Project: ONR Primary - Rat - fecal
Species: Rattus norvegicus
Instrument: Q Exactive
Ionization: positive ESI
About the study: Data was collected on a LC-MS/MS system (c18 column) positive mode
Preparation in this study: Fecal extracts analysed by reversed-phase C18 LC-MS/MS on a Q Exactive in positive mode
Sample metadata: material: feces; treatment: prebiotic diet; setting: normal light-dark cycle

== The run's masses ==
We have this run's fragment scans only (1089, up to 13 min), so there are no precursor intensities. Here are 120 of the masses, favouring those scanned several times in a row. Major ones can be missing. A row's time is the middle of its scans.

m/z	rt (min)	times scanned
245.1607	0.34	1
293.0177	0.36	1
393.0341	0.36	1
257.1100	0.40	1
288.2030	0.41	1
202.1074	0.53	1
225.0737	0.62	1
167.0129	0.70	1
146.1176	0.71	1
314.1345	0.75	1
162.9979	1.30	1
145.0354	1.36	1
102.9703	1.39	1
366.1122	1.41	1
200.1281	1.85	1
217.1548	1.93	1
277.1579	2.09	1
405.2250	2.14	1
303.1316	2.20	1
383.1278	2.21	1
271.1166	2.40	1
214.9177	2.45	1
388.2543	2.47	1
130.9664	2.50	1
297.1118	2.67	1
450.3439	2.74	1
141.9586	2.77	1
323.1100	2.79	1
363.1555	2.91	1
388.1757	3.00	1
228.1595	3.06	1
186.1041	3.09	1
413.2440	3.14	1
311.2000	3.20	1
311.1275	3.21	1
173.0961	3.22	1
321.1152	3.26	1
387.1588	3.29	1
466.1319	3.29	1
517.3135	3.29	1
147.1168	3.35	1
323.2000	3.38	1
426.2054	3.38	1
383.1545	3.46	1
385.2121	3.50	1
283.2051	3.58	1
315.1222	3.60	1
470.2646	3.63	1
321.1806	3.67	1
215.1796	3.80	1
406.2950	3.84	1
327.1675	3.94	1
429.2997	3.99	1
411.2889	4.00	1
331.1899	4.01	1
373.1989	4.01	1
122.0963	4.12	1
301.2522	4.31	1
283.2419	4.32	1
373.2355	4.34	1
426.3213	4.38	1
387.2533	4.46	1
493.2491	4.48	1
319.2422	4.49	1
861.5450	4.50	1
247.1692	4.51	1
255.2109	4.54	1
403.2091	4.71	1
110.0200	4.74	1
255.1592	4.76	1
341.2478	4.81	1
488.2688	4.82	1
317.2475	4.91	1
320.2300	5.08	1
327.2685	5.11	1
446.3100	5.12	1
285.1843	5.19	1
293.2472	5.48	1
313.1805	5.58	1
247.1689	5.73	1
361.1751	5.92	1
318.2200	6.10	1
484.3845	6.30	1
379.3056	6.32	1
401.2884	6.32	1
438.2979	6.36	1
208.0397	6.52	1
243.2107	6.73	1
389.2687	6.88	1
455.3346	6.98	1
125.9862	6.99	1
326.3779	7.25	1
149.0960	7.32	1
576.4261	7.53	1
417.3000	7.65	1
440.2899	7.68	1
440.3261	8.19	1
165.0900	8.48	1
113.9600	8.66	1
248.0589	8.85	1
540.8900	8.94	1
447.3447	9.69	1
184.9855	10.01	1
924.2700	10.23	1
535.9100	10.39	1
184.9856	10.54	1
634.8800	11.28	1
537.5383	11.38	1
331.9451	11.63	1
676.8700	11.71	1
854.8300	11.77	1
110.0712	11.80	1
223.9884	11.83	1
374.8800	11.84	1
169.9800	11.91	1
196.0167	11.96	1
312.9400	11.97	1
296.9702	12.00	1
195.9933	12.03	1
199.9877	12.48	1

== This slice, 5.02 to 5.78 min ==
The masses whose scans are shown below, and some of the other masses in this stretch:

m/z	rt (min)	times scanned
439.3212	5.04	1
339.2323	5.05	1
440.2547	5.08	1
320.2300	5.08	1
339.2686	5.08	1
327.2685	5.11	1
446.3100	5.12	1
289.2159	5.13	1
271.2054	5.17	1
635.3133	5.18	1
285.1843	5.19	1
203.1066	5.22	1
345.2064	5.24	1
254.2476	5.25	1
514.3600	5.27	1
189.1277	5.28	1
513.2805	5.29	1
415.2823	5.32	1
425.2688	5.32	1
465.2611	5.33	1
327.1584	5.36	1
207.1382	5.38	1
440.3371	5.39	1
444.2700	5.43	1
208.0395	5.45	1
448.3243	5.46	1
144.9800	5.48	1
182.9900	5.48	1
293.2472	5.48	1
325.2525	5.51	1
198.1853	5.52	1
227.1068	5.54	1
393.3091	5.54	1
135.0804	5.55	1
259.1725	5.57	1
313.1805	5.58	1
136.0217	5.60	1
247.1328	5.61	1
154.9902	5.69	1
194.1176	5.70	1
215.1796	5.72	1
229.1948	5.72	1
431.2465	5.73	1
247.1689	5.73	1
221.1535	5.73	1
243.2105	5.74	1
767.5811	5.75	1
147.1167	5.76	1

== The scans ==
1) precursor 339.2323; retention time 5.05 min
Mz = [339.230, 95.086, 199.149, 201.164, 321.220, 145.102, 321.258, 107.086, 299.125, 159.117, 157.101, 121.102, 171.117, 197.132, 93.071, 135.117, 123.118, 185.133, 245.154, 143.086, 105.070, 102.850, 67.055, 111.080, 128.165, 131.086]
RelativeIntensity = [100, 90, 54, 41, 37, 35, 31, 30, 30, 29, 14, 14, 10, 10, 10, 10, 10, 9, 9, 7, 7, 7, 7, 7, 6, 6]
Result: Ion formula probably C23H31O2+. (p = 0.52).
Peak formulas, by exact mass:
- m/z 67.055 C5H7+
- m/z 93.071 C7H9+
- m/z 95.086 C7H11+
- m/z 105.070 C8H9+
- m/z 107.086 C8H11+
- m/z 111.080 C7H11O+
- m/z 121.102 C9H13+
- m/z 123.118 C9H15+
- m/z 131.086 C10H11+
- m/z 135.117 C10H15+
- m/z 143.086 C11H11+
- m/z 145.102 C11H13+
- m/z 157.101 C12H13+
- m/z 159.117 C12H15+
- m/z 171.117 C13H15+
- m/z 185.133 C14H17+
- m/z 197.132 C15H17+
- m/z 199.149 C15H19+
- m/z 201.164 C15H21+
- m/z 245.154 C16H21O2+ loss of C7H10
- m/z 339.230 C23H31O2+ precursor

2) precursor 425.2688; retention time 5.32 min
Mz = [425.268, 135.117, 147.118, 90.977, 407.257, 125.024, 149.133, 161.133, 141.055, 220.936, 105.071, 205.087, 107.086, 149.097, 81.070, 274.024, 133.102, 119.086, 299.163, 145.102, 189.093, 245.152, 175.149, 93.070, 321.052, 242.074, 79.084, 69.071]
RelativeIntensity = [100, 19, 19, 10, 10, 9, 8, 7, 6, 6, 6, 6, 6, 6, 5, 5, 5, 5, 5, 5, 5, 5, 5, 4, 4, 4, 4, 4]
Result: Ion formula C27H37O4+; adduct and structure open. (p = 0.96).
Peak formulas, by exact mass:
- m/z 69.071 C5H9+
- m/z 81.070 C6H9+
- m/z 93.070 C7H9+
- m/z 105.071 C8H9+
- m/z 107.086 C8H11+
- m/z 119.086 C9H11+
- m/z 125.024 C6H5O3+
- m/z 133.102 C10H13+
- m/z 135.117 C10H15+
- m/z 141.055 C7H9O3+
- m/z 145.102 C11H13+
- m/z 147.118 C11H15+
- m/z 149.097 C10H13O+
- m/z 149.133 C11H17+
- m/z 161.133 C12H17+
- m/z 175.149 C13H19+
- m/z 407.257 C27H35O3+ loss of H2O
- m/z 425.268 C27H37O4+ precursor

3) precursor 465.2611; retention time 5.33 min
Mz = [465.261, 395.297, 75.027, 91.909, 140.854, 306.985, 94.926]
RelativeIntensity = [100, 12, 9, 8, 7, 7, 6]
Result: Ion formula C27H38NaO5+; adduct and structure open. Another ion of the same compound would help confirm this.

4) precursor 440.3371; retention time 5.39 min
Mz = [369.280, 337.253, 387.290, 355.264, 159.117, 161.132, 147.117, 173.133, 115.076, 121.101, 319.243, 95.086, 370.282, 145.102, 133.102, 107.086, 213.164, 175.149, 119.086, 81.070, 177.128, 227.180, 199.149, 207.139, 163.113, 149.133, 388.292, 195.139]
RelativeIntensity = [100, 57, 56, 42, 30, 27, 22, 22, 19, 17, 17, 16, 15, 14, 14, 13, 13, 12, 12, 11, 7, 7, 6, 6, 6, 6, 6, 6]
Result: [M+NH4]+ of C25H42O5; probably Cholic Acid, Methyl Ester, COC(=O)CCC(C)C1CCC2C3C(O)CC4CC(O)CCC4(C)C3CC(O)C12C or a near isomer. (p = 0.89). Likely class: Steroids and steroid derivatives.
Peak formulas, by exact mass:
- m/z 81.070 C6H9+
- m/z 95.086 C7H11+
- m/z 107.086 C8H11+
- m/z 115.076 C6H11O2+
- m/z 119.086 C9H11+
- m/z 121.101 C9H13+
- m/z 133.102 C10H13+
- m/z 145.102 C11H13+
- m/z 147.117 C11H15+
- m/z 149.133 C11H17+
- m/z 159.117 C12H15+
- m/z 161.132 C12H17+
- m/z 163.113 C11H15O+
- m/z 173.133 C13H17+
- m/z 175.149 C13H19+
- m/z 177.128 C12H17O+
- m/z 195.139 C12H19O2+
- m/z 199.149 C15H19+
- m/z 207.139 C13H19O2+
- m/z 213.164 C16H21+
- m/z 227.180 C17H23+
- m/z 337.253 C24H33O+
- m/z 355.264 C24H35O2+
- m/z 369.280 C25H37O2+
- m/z 387.290 C25H39O3+ loss of 2 H2O + NH3
Possible structures for C25H42O5 [M+NH4]+ (probability):
- 0.27 Cholic Acid, Methyl Ester, COC(=O)CCC(C)C1CCC2C3C(O)CC4CC(O)CCC4(C)C3CC(O)C12C
- 0.06 CC(CC(C)C1CCC2C3C(O)CC4CC(O)CCC4(C)C3CC(O)C12C)C(=O)O
- 0.03 COC(=O)CCC(C)C1CC(O)C2C3C(O)CC4CC(O)CCC4(C)C3CCC12C
- 0.64 none of these

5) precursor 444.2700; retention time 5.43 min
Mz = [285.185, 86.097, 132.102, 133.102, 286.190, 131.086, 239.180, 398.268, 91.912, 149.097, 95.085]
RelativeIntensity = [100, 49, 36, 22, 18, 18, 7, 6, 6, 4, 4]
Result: Best formula C21H37N3O7 as [M+H]+; not identified further.
Peak formulas, by exact mass:
- m/z 86.097 C5H12N+
- m/z 95.085 C7H11+
- m/z 131.086 C10H11+
- m/z 132.102 C6H14NO2+
- m/z 133.102 C10H13+
- m/z 149.097 C10H13O+
- m/z 239.180 C18H23+
- m/z 285.185 C19H25O2+

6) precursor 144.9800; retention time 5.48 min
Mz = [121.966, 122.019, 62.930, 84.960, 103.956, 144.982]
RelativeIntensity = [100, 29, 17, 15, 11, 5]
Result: Reads as inorganic or metal-containing ion. (p = 0.80)

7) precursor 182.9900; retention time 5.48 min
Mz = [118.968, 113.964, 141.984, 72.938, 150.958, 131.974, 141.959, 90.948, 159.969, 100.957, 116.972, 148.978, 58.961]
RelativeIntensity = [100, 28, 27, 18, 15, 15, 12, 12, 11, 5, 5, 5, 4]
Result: Reads as inorganic or metal-containing ion. (p = 0.80)

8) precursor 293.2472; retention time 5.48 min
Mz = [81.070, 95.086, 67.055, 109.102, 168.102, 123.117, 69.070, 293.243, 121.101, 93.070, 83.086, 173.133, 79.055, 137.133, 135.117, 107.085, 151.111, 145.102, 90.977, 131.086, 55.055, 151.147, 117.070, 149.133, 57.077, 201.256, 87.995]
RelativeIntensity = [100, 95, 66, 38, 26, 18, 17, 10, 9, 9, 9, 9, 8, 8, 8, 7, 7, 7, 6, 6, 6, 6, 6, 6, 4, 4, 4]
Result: Tentatively the lipid FA 18:3 methyl ester (C19H32O2, [M+H]+). (p = 0.57).
Peak formulas, by exact mass:
- m/z 55.055 C4H7+
- m/z 67.055 C5H7+
- m/z 69.070 C5H9+
- m/z 79.055 C6H7+
- m/z 81.070 C6H9+
- m/z 83.086 C6H11+
- m/z 93.070 C7H9+
- m/z 95.086 C7H11+
- m/z 107.085 C8H11+
- m/z 109.102 C8H13+
- m/z 117.070 C9H9+
- m/z 121.101 C9H13+
- m/z 123.117 C9H15+
- m/z 131.086 C10H11+
- m/z 135.117 C10H15+
- m/z 137.133 C10H17+
- m/z 145.102 C11H13+
- m/z 149.133 C11H17+
- m/z 151.111 C10H15O+

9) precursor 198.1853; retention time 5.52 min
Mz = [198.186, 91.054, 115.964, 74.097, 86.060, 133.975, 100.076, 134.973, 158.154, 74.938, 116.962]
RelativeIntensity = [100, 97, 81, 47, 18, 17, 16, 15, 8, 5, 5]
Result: Ion formula probably C12H24NO+. (p = 0.90).
Peak formulas, by exact mass:
- m/z 74.097 C4H12N+
- m/z 86.060 C4H8NO+
- m/z 91.054 C7H7+
- m/z 100.076 C5H10NO+ loss of C7H14
- m/z 158.154 C9H20NO+ loss of C3H4
- m/z 198.186 C12H24NO+ precursor

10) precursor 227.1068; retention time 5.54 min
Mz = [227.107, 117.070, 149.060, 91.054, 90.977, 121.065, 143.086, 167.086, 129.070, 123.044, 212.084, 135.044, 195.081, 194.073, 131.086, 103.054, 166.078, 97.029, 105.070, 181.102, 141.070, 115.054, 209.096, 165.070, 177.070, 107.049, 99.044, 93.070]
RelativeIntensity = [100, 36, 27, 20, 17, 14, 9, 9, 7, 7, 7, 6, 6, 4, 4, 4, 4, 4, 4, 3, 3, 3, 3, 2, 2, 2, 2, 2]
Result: Tentatively Pinosylvin methyl ether, COc1cc(O)cc(C=Cc2ccccc2)c1 (C15H14O2, [M+H]+). (p = 0.65). Likely class: Stilbenes.
Peak formulas, by exact mass:
- m/z 91.054 C7H7+
- m/z 93.070 C7H9+
- m/z 97.029 C5H5O2+
- m/z 99.044 C5H7O2+
- m/z 103.054 C8H7+
- m/z 105.070 C8H9+
- m/z 107.049 C7H7O+
- m/z 115.054 C9H7+
- m/z 117.070 C9H9+
- m/z 121.065 C8H9O+
- m/z 123.044 C7H7O2+
- m/z 129.070 C10H9+ loss of C5H6O2
- m/z 131.086 C10H11+ loss of C5H4O2
- m/z 135.044 C8H7O2+ loss of C7H8
- m/z 141.070 C11H9+ loss of C4H6O2
- m/z 143.086 C11H11+ loss of C4H4O2
- m/z 149.060 C9H9O2+ loss of C6H6
- m/z 165.070 C13H9+ loss of C2H6O2
- m/z 166.078 C13H10+•
- m/z 167.086 C13H11+ loss of C2H4O2
- m/z 177.070 C14H9+
- m/z 181.102 C14H13+ loss of CH2O2
- m/z 194.073 C14H10O+•
- m/z 195.081 C14H11O+ loss of CH4O
- m/z 209.096 C15H13O+ loss of H2O
- m/z 212.084 C14H12O2+•
- m/z 227.107 C15H15O2+ precursor
Possible structures for C15H14O2 [M+H]+ (probability):
- 0.65 Pinosylvin methyl ether, COc1cc(O)cc(C=Cc2ccccc2)c1
- 0.04 C=C1C(OC)=CC(=O)C1C=Cc1ccccc1
- 0.03 5-methoxy-2-[(E)-2-phenylethenyl]phenol, COc1ccc(C=Cc2ccccc2)c(O)c1
- 0.28 none of these

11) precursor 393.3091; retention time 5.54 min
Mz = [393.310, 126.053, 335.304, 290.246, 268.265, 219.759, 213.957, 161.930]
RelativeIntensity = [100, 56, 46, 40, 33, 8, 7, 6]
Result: [M+Na]+ of C21H42N2O3; probably Myristamidopropyl betaine, CCCCCCCCCCCCCC(=O)NCCC[N+](C)(C)CC(=O)[O-] or a near isomer. (p = 0.74). Likely class: Carboxylic acids and derivatives.
Peak formulas, by exact mass:
- m/z 126.053 C4H9NNaO2+
- m/z 268.265 C17H34NO+
- m/z 290.246 C17H33NNaO+
- m/z 335.304 C19H40N2NaO+ loss of C2H2O2
- m/z 393.310 C21H42N2NaO3+ precursor

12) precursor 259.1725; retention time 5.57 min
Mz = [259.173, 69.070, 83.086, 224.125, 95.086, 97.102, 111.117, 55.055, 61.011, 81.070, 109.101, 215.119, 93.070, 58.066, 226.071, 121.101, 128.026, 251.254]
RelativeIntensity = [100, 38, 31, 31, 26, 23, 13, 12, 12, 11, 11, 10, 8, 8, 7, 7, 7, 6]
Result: Low-mass fragments fit 111.117 C8H15+, 109.101 C8H13+, 97.102 C7H13+, 95.086 C7H11+, 83.086 C6H11+, 81.070 C6H9+, 69.070 C5H9+, 58.066 C3H8N+, 55.055 C4H7+.

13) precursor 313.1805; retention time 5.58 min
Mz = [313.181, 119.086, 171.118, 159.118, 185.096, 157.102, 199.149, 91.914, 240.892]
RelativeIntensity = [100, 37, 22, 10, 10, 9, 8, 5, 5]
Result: Ion formula probably C20H25O3+. (p = 0.83).
Peak formulas, by exact mass:
- m/z 119.086 C9H11+
- m/z 157.102 C12H13+
- m/z 159.118 C12H15+
- m/z 171.118 C13H15+
- m/z 185.096 C13H13O+
- m/z 199.149 C15H19+
- m/z 313.181 C20H25O3+ precursor

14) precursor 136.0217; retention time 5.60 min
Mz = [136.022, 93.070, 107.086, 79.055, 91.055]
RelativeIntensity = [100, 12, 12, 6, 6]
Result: Ion formula probably C7H6NS+. This scan alone may not settle the call.

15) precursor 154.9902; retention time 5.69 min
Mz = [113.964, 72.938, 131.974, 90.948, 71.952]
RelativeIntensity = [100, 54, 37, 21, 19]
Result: Reads as inorganic or metal-containing ion. (p = 0.80)

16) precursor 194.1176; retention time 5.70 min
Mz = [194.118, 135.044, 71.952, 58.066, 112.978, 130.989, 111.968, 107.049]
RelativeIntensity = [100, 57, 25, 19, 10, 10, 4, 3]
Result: Likely formula C11H16NO2 ([M]+, ion C11H16NO2+). (p = 0.81).
Peak formulas, by exact mass:
- m/z 58.066 C3H8N+
- m/z 107.049 C7H7O+ loss of C4H9NO
- m/z 135.044 C8H7O2+ loss of C3H9N
- m/z 194.118 C11H16NO2+ precursor
Possible structures for C11H16NO2 [M]+ (probability):
- 0.48 (4-carboxyphenyl)methyl-trimethylazanium, C[N+](C)(C)Cc1ccc(C(=O)O)cc1
- 0.03 (3-carboxyphenyl)methyl-trimethylazanium, C[N+](C)(C)Cc1cccc(C(=O)O)c1
- 0.49 none of these

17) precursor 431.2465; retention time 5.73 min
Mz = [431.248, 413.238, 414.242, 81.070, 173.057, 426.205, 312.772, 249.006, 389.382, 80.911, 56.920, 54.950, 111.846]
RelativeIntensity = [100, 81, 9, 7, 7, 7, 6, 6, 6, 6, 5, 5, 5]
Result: Neutral losses: H2O to 413.238. Low-mass fragments fit 81.070 C6H9+. Tentative formulas, best first: C22H39O6S+, score 0.16.

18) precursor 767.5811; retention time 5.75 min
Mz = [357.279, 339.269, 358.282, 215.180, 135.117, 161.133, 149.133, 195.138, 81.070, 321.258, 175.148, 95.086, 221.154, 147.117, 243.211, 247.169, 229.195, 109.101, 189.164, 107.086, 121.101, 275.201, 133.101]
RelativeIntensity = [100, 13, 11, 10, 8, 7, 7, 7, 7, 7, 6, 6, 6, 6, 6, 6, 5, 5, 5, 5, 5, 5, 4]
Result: [M+H]+ of C48H78O7; a weak lead is CC(CCC(=O)OC1CCC2(C)C(CCC3C2CC(O)C2(C)C(C(C)CCC(=O)O)CCC32)C1)C1CCC2C3CCC4CC(O)CCC4(C)C3CC(O)C12C or something close to it. (p = 0.51).
Peak formulas, by exact mass:
- m/z 81.070 C6H9+
- m/z 95.086 C7H11+
- m/z 107.086 C8H11+
- m/z 109.101 C8H13+
- m/z 121.101 C9H13+
- m/z 133.101 C10H13+
- m/z 135.117 C10H15+
- m/z 147.117 C11H15+
- m/z 149.133 C11H17+
- m/z 161.133 C12H17+
- m/z 175.148 C13H19+
- m/z 189.164 C14H21+
- m/z 195.138 C12H19O2+
- m/z 215.180 C16H23+
- m/z 221.154 C14H21O2+
- m/z 229.195 C17H25+
- m/z 243.211 C18H27+
- m/z 247.169 C16H23O2+
- m/z 275.201 C18H27O2+
- m/z 321.258 C24H33+
- m/z 339.269 C24H35O+
- m/z 357.279 C24H37O2+

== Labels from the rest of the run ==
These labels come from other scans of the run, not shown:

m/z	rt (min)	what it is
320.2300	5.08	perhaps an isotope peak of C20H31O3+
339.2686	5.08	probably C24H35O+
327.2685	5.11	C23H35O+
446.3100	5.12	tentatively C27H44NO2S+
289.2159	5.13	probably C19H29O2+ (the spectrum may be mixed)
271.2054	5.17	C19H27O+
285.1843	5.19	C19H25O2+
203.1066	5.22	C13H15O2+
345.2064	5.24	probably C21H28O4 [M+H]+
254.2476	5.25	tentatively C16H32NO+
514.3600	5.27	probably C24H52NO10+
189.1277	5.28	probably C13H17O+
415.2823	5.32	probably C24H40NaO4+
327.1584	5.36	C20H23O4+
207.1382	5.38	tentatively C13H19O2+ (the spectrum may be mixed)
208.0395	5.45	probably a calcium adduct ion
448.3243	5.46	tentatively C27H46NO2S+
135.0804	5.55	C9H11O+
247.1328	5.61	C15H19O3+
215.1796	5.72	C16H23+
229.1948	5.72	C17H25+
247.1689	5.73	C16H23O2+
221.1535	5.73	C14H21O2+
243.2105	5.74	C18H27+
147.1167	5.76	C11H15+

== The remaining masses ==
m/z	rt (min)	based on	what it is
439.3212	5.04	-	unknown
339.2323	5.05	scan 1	tentatively C23H31O2+
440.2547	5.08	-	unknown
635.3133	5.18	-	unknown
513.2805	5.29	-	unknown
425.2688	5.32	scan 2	C27H37O4+
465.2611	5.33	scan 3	probably C27H38NaO5+
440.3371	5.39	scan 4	likely Cholic Acid, Methyl Ester or an isomer, C25H42O5 [M+NH4]+
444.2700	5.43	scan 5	probably C21H37N3O7 [M+H]+
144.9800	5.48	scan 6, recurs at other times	probably an inorganic or metal-containing ion (perhaps background, or a peak's tail)
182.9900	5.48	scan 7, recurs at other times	probably an inorganic or metal-containing ion (perhaps background, or a peak's tail)
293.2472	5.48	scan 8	tentatively FA 18:3 methyl ester, C19H32O2 [M+H]+
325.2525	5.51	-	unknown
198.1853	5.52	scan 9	tentatively C12H24NO+
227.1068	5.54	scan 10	tentatively Pinosylvin methyl ether, C15H14O2 [M+H]+
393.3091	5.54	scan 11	likely Myristamidopropyl betaine or an isomer, C21H42N2O3 [M+Na]+, usually a lab contaminant
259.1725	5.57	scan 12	unknown
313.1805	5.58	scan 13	tentatively C20H25O3+
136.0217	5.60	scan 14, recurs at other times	tentatively C7H6NS+ (perhaps background, or a peak's tail)
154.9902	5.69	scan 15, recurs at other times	probably an inorganic or metal-containing ion (perhaps background, or a peak's tail)
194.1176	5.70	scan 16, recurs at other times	probably C11H16NO2 [M]+ (perhaps background, or a peak's tail)
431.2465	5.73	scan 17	unknown
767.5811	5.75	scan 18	tentatively CC(CCC(=O)OC1CCC2(C)C(CCC3C2CC(O)C2(C)C(C(C)CCC(=O)O)CCC32)C1)C1CCC2C3CCC4CC(O)CCC4(C)C3CC(O)C12C or an isomer, C48H78O7 [M+H]+